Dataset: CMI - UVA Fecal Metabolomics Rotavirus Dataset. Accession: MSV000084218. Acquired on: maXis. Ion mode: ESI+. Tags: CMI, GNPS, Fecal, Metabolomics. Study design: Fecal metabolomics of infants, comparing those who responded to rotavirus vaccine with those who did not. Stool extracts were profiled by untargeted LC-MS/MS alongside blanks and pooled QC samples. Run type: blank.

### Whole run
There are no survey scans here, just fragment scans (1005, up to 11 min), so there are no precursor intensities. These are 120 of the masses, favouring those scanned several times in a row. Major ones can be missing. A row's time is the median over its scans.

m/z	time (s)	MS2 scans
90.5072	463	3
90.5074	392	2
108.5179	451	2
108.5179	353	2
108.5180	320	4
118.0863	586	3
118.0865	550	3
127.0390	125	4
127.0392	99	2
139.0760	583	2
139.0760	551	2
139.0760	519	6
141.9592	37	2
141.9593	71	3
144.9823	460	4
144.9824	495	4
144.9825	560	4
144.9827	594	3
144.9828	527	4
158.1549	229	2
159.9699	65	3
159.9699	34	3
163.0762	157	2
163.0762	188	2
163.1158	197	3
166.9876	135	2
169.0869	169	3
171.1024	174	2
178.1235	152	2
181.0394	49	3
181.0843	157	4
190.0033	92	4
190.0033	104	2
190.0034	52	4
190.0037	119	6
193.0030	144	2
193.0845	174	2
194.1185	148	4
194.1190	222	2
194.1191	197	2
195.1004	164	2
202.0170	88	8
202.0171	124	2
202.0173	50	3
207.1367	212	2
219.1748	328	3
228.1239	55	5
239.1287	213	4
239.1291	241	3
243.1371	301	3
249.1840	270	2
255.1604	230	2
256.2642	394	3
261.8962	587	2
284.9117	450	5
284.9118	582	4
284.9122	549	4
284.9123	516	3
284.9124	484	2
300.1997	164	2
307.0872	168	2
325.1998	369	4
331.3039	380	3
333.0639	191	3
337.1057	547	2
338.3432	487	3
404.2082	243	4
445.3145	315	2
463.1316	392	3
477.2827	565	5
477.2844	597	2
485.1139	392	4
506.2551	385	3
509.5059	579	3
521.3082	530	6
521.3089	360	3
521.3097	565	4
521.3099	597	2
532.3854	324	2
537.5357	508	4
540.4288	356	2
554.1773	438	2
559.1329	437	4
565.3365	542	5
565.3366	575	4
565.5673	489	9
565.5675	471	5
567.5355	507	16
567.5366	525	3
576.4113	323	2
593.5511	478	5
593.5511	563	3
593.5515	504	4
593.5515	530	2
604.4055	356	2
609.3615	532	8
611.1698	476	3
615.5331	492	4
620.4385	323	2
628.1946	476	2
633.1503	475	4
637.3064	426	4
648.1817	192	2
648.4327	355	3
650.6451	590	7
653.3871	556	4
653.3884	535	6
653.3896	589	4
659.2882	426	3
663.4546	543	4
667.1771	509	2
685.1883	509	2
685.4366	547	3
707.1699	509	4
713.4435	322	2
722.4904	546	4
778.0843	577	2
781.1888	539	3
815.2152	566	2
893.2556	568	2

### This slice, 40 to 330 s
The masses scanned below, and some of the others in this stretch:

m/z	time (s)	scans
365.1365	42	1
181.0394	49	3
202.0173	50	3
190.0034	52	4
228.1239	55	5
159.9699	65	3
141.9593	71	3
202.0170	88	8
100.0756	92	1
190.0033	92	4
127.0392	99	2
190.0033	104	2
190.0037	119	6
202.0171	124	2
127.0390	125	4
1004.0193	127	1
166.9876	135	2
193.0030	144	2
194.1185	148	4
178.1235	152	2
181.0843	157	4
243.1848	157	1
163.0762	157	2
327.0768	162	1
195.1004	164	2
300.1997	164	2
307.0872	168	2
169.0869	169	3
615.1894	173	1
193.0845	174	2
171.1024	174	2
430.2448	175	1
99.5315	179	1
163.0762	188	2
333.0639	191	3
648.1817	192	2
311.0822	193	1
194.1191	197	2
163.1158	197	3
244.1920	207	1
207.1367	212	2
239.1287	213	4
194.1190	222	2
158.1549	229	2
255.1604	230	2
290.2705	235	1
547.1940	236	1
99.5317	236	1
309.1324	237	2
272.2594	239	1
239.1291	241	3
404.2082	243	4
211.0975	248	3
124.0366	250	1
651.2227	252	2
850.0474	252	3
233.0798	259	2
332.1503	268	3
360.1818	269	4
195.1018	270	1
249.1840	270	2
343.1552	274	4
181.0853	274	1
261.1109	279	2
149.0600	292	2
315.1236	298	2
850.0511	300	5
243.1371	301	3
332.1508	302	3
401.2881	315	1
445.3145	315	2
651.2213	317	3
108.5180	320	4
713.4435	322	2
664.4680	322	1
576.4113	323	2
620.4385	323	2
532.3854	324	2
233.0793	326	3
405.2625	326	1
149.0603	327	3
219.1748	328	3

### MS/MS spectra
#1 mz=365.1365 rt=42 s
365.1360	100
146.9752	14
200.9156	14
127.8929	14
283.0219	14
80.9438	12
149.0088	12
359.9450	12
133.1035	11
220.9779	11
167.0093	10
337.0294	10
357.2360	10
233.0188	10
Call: Best ion formula, uncertain: C20H22NaO5+. This scan alone may not settle the call. Some main peaks are unassigned, so the spectrum may be mixed.

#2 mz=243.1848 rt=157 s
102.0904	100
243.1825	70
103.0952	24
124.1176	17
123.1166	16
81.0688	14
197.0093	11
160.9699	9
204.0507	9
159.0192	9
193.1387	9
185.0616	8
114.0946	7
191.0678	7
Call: Low-mass fragments fit 123.1166 C9H15+. Formula: undetermined. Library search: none.

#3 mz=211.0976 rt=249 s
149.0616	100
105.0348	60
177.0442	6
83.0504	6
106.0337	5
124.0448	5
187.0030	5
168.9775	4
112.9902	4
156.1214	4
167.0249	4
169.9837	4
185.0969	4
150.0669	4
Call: Best ion formula, uncertain: C11H15O4+. This scan alone may not settle the call. Some main peaks are unassigned, so the spectrum may be mixed.

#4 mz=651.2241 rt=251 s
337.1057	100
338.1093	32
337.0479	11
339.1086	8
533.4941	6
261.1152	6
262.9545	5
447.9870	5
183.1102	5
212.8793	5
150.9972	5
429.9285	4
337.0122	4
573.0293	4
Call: Best ion formula, uncertain: C36H36NaO10+. This scan alone may not settle the call.
Fragment ions:
  m/z 337.1057 C18H18NaO5+

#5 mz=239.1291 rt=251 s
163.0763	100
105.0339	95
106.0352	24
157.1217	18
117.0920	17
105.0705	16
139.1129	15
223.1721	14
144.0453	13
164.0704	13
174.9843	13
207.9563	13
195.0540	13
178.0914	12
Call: C13H19O4+; most likely C13H18O4 as [M+H]+. No structure assigned. Class: Benzene and substituted derivatives.
Chance of each structure for C13H18O4 [M+H]+:
  37% 1-(2-hydroxypropoxy)propan-2-yl benzoate, CC(O)COCC(C)OC(=O)c1ccccc1
  63% not listed
Fragment ions:
  m/z 163.0763 C10H11O2+ loss of C3H8O2
  m/z 139.1129 C9H15O+
  m/z 117.0920 C6H13O2+
  m/z 105.0705 C8H9+
  m/z 105.0339 C7H5O+

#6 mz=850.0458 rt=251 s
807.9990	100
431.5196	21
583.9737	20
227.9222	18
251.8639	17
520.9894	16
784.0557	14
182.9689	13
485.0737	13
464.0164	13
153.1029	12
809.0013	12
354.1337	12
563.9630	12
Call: Neutral losses: C3H6 to 807.9990. Low-mass fragments fit 153.1029 C8H13N2O+. Formula: undetermined. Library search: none.

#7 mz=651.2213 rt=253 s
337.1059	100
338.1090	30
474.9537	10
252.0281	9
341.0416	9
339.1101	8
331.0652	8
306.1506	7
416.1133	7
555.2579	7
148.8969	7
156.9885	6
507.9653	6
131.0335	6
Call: Best ion formula, uncertain: C36H36NaO10+. This scan alone may not settle the call.
Fragment ions:
  m/z 341.0416 C19H10NaO5+
  m/z 337.1059 C18H18NaO5+
  m/z 131.0335 C5H7O4+

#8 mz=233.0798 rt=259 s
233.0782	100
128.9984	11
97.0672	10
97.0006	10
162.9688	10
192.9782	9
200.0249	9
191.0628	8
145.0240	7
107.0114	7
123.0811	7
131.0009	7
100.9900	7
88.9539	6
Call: Best ion formula, uncertain: C11H14NaO4+. This scan alone may not settle the call.

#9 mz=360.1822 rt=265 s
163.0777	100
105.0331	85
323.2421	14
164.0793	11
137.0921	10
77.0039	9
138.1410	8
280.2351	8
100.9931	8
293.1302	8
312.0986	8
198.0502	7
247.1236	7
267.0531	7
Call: Best ion formula, uncertain: C20H26NO5+. This scan alone may not settle the call. Some main peaks are unassigned, so the spectrum may be mixed.

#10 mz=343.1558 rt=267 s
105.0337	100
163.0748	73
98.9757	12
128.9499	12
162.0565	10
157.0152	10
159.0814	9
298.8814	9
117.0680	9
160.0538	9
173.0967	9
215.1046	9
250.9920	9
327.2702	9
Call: [M+H]+ of C20H22O5; probably Di(propylene glycol) dibenzoate, CC(COCC(C)OC(=O)c1ccccc1)OC(=O)c1ccccc1 or a near isomer.

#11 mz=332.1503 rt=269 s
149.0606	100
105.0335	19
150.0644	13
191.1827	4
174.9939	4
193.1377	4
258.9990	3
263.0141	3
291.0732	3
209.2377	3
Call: Ion formula C18H22NO5+; adduct and structure open. This scan alone may not settle the call.
Fragment ions:
  m/z 149.0606 C9H9O2+
  m/z 105.0335 C7H5O+

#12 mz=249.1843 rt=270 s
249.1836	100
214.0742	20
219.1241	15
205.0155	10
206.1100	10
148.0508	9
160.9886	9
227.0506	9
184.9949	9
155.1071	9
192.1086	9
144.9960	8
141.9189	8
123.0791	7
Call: Best ion formula, uncertain: C14H26NaO2+. This ion alone may not settle the call.

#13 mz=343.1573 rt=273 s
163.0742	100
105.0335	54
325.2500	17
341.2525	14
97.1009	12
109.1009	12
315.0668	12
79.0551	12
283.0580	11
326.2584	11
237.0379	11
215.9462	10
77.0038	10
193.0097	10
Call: Ion formula C20H23O5+; adduct and structure open. This scan alone may not settle the call.

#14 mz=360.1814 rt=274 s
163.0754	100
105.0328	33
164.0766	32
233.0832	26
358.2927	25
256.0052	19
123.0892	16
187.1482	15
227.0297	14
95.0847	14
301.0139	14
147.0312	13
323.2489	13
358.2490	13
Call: Best ion formula, uncertain: C20H26NO5+. Some main peaks are unassigned, so the spectrum may be mixed.

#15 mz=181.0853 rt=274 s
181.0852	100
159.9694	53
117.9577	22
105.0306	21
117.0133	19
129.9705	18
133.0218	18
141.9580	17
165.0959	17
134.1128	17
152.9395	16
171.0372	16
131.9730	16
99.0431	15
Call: Best ion formula, uncertain: C10H13O3+. This ion alone may not settle the call. Some main peaks are unassigned, so the spectrum may be mixed.

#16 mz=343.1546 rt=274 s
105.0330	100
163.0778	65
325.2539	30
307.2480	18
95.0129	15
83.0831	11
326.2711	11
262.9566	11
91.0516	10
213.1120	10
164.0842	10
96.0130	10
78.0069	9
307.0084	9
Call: [M+H]+ of C20H22O5; probably Di(propylene glycol) dibenzoate, CC(COCC(C)OC(=O)c1ccccc1)OC(=O)c1ccccc1 or a near isomer. Some main peaks are unassigned, so the spectrum may be mixed.

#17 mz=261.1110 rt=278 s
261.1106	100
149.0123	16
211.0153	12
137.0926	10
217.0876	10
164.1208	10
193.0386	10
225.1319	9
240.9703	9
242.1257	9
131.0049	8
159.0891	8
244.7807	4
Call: Best ion formula, uncertain: C13H18NaO4+. This scan alone may not settle the call.

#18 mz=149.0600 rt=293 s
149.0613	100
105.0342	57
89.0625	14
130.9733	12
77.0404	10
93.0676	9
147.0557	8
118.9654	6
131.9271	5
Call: Tentatively Cinnamic acid, O=C(O)C=Cc1ccccc1 (C9H8O2, [M+H]+).

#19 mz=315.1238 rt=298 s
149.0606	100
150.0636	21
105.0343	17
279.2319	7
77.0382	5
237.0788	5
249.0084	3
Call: [M+H]+ of C18H18O5; a weak lead is Diethylene glycol dibenzoate, O=C(OCCOCCOC(=O)c1ccccc1)c1ccccc1 or something close to it. This scan alone may not settle the call.
Chance of each structure for C18H18O5 [M+H]+:
  36% Diethylene glycol dibenzoate, O=C(OCCOCCOC(=O)c1ccccc1)c1ccccc1
  64% not listed
Fragment ions:
  m/z 149.0606 C9H9O2+
  m/z 105.0343 C7H5O+
  m/z 77.0382 C6H5+

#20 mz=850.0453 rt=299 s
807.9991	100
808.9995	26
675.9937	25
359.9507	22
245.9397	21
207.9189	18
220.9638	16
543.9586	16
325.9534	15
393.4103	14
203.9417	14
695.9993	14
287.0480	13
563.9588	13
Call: Neutral losses: C3H6 to 807.9991. Formula: undetermined. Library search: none.

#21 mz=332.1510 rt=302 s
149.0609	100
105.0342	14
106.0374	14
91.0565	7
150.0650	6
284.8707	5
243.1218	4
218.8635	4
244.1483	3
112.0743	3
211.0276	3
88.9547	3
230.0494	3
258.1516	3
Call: Best structure, with high confidence: Diethylene glycol dibenzoate, O=C(OCCOCCOC(=O)c1ccccc1)c1ccccc1 (C18H18O5, [M+NH4]+). This scan alone may not settle the call.
Chance of each structure for C18H18O5 [M+NH4]+:
  90% Diethylene glycol dibenzoate, O=C(OCCOCCOC(=O)c1ccccc1)c1ccccc1
  10% not listed
Fragment ions:
  m/z 149.0609 C9H9O2+ (*CCOC(=O)c1ccccc1)
  m/z 105.0342 C7H5O+ benzoyl

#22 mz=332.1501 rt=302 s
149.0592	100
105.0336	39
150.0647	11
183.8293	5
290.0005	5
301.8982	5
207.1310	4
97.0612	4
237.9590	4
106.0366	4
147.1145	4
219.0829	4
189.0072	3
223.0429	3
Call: Ion formula C18H22NO5+; adduct and structure open. This scan alone may not settle the call.
Fragment ions:
  m/z 149.0592 C9H9O2+
  m/z 105.0336 C7H5O+

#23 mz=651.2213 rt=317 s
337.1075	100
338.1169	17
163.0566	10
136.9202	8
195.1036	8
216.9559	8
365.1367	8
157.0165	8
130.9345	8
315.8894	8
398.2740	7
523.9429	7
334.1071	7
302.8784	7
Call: Best ion formula, uncertain: C36H36NaO10+.
Fragment ions:
  m/z 365.1367 C20H22NaO5+
  m/z 338.1169 C20H18O5+•
  m/z 337.1075 C20H17O5+

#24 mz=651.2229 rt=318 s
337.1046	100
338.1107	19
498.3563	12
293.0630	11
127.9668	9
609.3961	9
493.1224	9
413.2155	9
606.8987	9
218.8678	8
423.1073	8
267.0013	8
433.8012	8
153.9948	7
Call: Best ion formula, uncertain: C36H36NaO10+.
Fragment ions:
  m/z 337.1046 C18H18NaO5+
  m/z 293.0630 C12H14NaO7+

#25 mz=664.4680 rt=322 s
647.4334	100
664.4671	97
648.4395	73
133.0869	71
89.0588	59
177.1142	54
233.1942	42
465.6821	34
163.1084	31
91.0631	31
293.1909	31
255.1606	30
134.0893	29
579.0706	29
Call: Low-mass fragments fit 133.0869 C6H13O3+. Commonly read as 133.0869 (polyethylene glycol unit), though other structures fit. Formula: undetermined. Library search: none.

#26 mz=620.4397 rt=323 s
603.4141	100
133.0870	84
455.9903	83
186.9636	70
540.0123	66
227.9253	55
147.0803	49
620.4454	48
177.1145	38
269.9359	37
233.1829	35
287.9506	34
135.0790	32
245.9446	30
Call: Neutral losses: NH3 to 603.4141. Low-mass fragments fit 133.0870 C6H13O3+. Commonly read as 133.0870 (polyethylene glycol unit), though other structures fit. Formula: undetermined. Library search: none.

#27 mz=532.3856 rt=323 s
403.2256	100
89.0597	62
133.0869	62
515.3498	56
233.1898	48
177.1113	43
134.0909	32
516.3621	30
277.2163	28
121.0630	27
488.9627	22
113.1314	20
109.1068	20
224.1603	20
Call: Best ion formula, uncertain: C28H54NO8+. Some main peaks are unassigned, so the spectrum may be mixed.

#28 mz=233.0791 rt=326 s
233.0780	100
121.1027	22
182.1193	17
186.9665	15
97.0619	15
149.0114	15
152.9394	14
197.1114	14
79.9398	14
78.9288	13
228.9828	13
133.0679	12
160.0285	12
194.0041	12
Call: Best ion formula, uncertain: C11H14NaO4+. This ion alone may not settle the call. Some main peaks are unassigned, so the spectrum may be mixed.

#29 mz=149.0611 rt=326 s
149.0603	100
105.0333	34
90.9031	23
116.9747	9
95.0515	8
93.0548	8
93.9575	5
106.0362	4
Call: Best ion formula, uncertain: C9H9O2+. This scan alone may not settle the call.

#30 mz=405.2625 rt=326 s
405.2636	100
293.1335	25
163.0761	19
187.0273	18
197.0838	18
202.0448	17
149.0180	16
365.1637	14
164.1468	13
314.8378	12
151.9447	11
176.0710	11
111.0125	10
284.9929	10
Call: Ion formula C22H38NaO5+; adduct and structure open. This ion alone may not settle the call. Some main peaks are unassigned, so the spectrum may be mixed.

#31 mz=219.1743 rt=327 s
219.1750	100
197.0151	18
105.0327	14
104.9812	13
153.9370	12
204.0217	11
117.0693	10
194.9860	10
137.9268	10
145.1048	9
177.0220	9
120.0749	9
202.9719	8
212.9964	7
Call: Ion formula C15H23O+; adduct and structure open. This scan alone may not settle the call.

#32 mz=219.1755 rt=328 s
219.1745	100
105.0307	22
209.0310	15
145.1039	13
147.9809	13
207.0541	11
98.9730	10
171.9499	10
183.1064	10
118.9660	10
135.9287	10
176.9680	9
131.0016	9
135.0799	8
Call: Best ion formula, uncertain: C15H23O+. This scan alone may not settle the call. Some main peaks are unassigned, so the spectrum may be mixed.

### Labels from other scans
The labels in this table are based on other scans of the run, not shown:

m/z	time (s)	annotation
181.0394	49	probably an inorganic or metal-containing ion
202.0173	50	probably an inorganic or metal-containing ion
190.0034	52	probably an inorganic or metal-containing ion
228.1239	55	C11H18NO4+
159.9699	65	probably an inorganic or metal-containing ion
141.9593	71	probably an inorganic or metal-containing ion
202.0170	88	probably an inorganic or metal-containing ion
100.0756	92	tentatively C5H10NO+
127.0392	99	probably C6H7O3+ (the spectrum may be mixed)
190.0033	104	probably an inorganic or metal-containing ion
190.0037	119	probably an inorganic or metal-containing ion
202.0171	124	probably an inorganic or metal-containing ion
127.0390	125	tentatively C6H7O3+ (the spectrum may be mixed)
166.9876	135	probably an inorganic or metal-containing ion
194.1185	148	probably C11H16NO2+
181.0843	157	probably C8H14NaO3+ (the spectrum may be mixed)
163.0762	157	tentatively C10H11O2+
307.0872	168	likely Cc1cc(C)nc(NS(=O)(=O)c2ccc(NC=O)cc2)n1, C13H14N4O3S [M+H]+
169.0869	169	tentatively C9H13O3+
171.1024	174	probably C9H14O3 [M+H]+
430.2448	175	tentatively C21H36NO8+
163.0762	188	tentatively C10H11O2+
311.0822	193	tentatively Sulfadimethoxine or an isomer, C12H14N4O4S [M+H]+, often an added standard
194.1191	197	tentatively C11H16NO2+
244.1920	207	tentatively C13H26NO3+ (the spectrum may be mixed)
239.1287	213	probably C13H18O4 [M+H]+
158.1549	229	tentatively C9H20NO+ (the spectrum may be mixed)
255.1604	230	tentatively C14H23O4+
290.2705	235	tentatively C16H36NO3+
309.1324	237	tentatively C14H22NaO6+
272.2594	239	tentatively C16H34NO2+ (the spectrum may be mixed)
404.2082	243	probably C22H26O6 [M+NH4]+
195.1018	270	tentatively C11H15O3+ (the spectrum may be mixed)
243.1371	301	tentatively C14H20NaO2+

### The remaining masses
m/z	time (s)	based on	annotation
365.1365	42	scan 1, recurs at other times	tentatively C20H22NaO5+ (the spectrum may be mixed) (perhaps background, or a peak's tail)
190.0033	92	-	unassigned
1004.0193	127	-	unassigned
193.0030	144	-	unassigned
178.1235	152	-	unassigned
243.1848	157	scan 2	unassigned
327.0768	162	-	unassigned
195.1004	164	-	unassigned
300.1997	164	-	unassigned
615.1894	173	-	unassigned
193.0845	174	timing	probably [M+Na]+ of the molecule that gives 171.1024 (C9H14O3)
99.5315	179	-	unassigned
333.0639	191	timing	probably [M+Na]+ of the molecule that gives 311.0822 (tentatively Sulfadimethoxine or an isomer), often an added standard
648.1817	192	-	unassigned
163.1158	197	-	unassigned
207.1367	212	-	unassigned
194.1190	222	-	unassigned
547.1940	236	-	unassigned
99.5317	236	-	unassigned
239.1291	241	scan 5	probably C13H18O4 [M+H]+
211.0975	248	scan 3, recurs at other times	tentatively C11H15O4+ (the spectrum may be mixed) (perhaps background, or a peak's tail)
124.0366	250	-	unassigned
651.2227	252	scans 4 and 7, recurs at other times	tentatively C36H36NaO10+ (perhaps background, or a peak's tail)
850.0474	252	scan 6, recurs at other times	unassigned (perhaps background, or a peak's tail)
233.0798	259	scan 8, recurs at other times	tentatively C11H14NaO4+ (perhaps background, or a peak's tail)
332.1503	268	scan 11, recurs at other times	probably C18H22NO5+ (perhaps background, or a peak's tail)
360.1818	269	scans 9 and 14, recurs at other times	tentatively C20H26NO5+ (the spectrum may be mixed) (perhaps background, or a peak's tail)
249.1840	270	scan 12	tentatively C14H26NaO2+
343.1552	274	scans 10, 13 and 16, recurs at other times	likely Di(propylene glycol) dibenzoate or an isomer, C20H22O5 [M+H]+, usually a lab contaminant (perhaps background, or a peak's tail)
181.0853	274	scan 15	tentatively C10H13O3+ (the spectrum may be mixed)
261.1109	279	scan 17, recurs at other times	tentatively C13H18NaO4+ (perhaps background, or a peak's tail)
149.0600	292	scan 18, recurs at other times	tentatively Cinnamic acid, C9H8O2 [M+H]+ (perhaps background, or a peak's tail)
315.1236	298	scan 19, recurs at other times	tentatively Diethylene glycol dibenzoate or an isomer, C18H18O5 [M+H]+, usually a lab contaminant (perhaps background, or a peak's tail)
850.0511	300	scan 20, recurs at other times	unassigned (perhaps background, or a peak's tail)
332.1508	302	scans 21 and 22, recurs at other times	likely Diethylene glycol dibenzoate, C18H18O5 [M+NH4]+, usually a lab contaminant (perhaps background, or a peak's tail)
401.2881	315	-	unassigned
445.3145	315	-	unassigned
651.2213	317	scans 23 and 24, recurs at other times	tentatively C36H36NaO10+ (perhaps background, or a peak's tail)
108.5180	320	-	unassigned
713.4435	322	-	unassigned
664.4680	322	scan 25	unassigned
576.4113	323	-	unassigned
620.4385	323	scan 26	unassigned
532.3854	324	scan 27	tentatively C28H54NO8+ (the spectrum may be mixed)
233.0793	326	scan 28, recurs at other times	tentatively C11H14NaO4+ (the spectrum may be mixed) (perhaps background, or a peak's tail)
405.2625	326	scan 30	probably C22H38NaO5+ (the spectrum may be mixed)
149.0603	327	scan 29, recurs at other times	tentatively C9H9O2+ (perhaps background, or a peak's tail)
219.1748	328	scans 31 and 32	probably C15H23O+

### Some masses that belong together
- At 174 s, 2 masses probably come from one molecule, C9H14O3: 171.1024 [M+H]+ and 193.0845 [M+Na]+.
- At 193 s, 2 masses probably come from one molecule, tentatively Sulfadimethoxine or an isomer (C12H14N4O4S), often an added standard: 311.0822 [M+H]+ and 333.0639 [M+Na]+.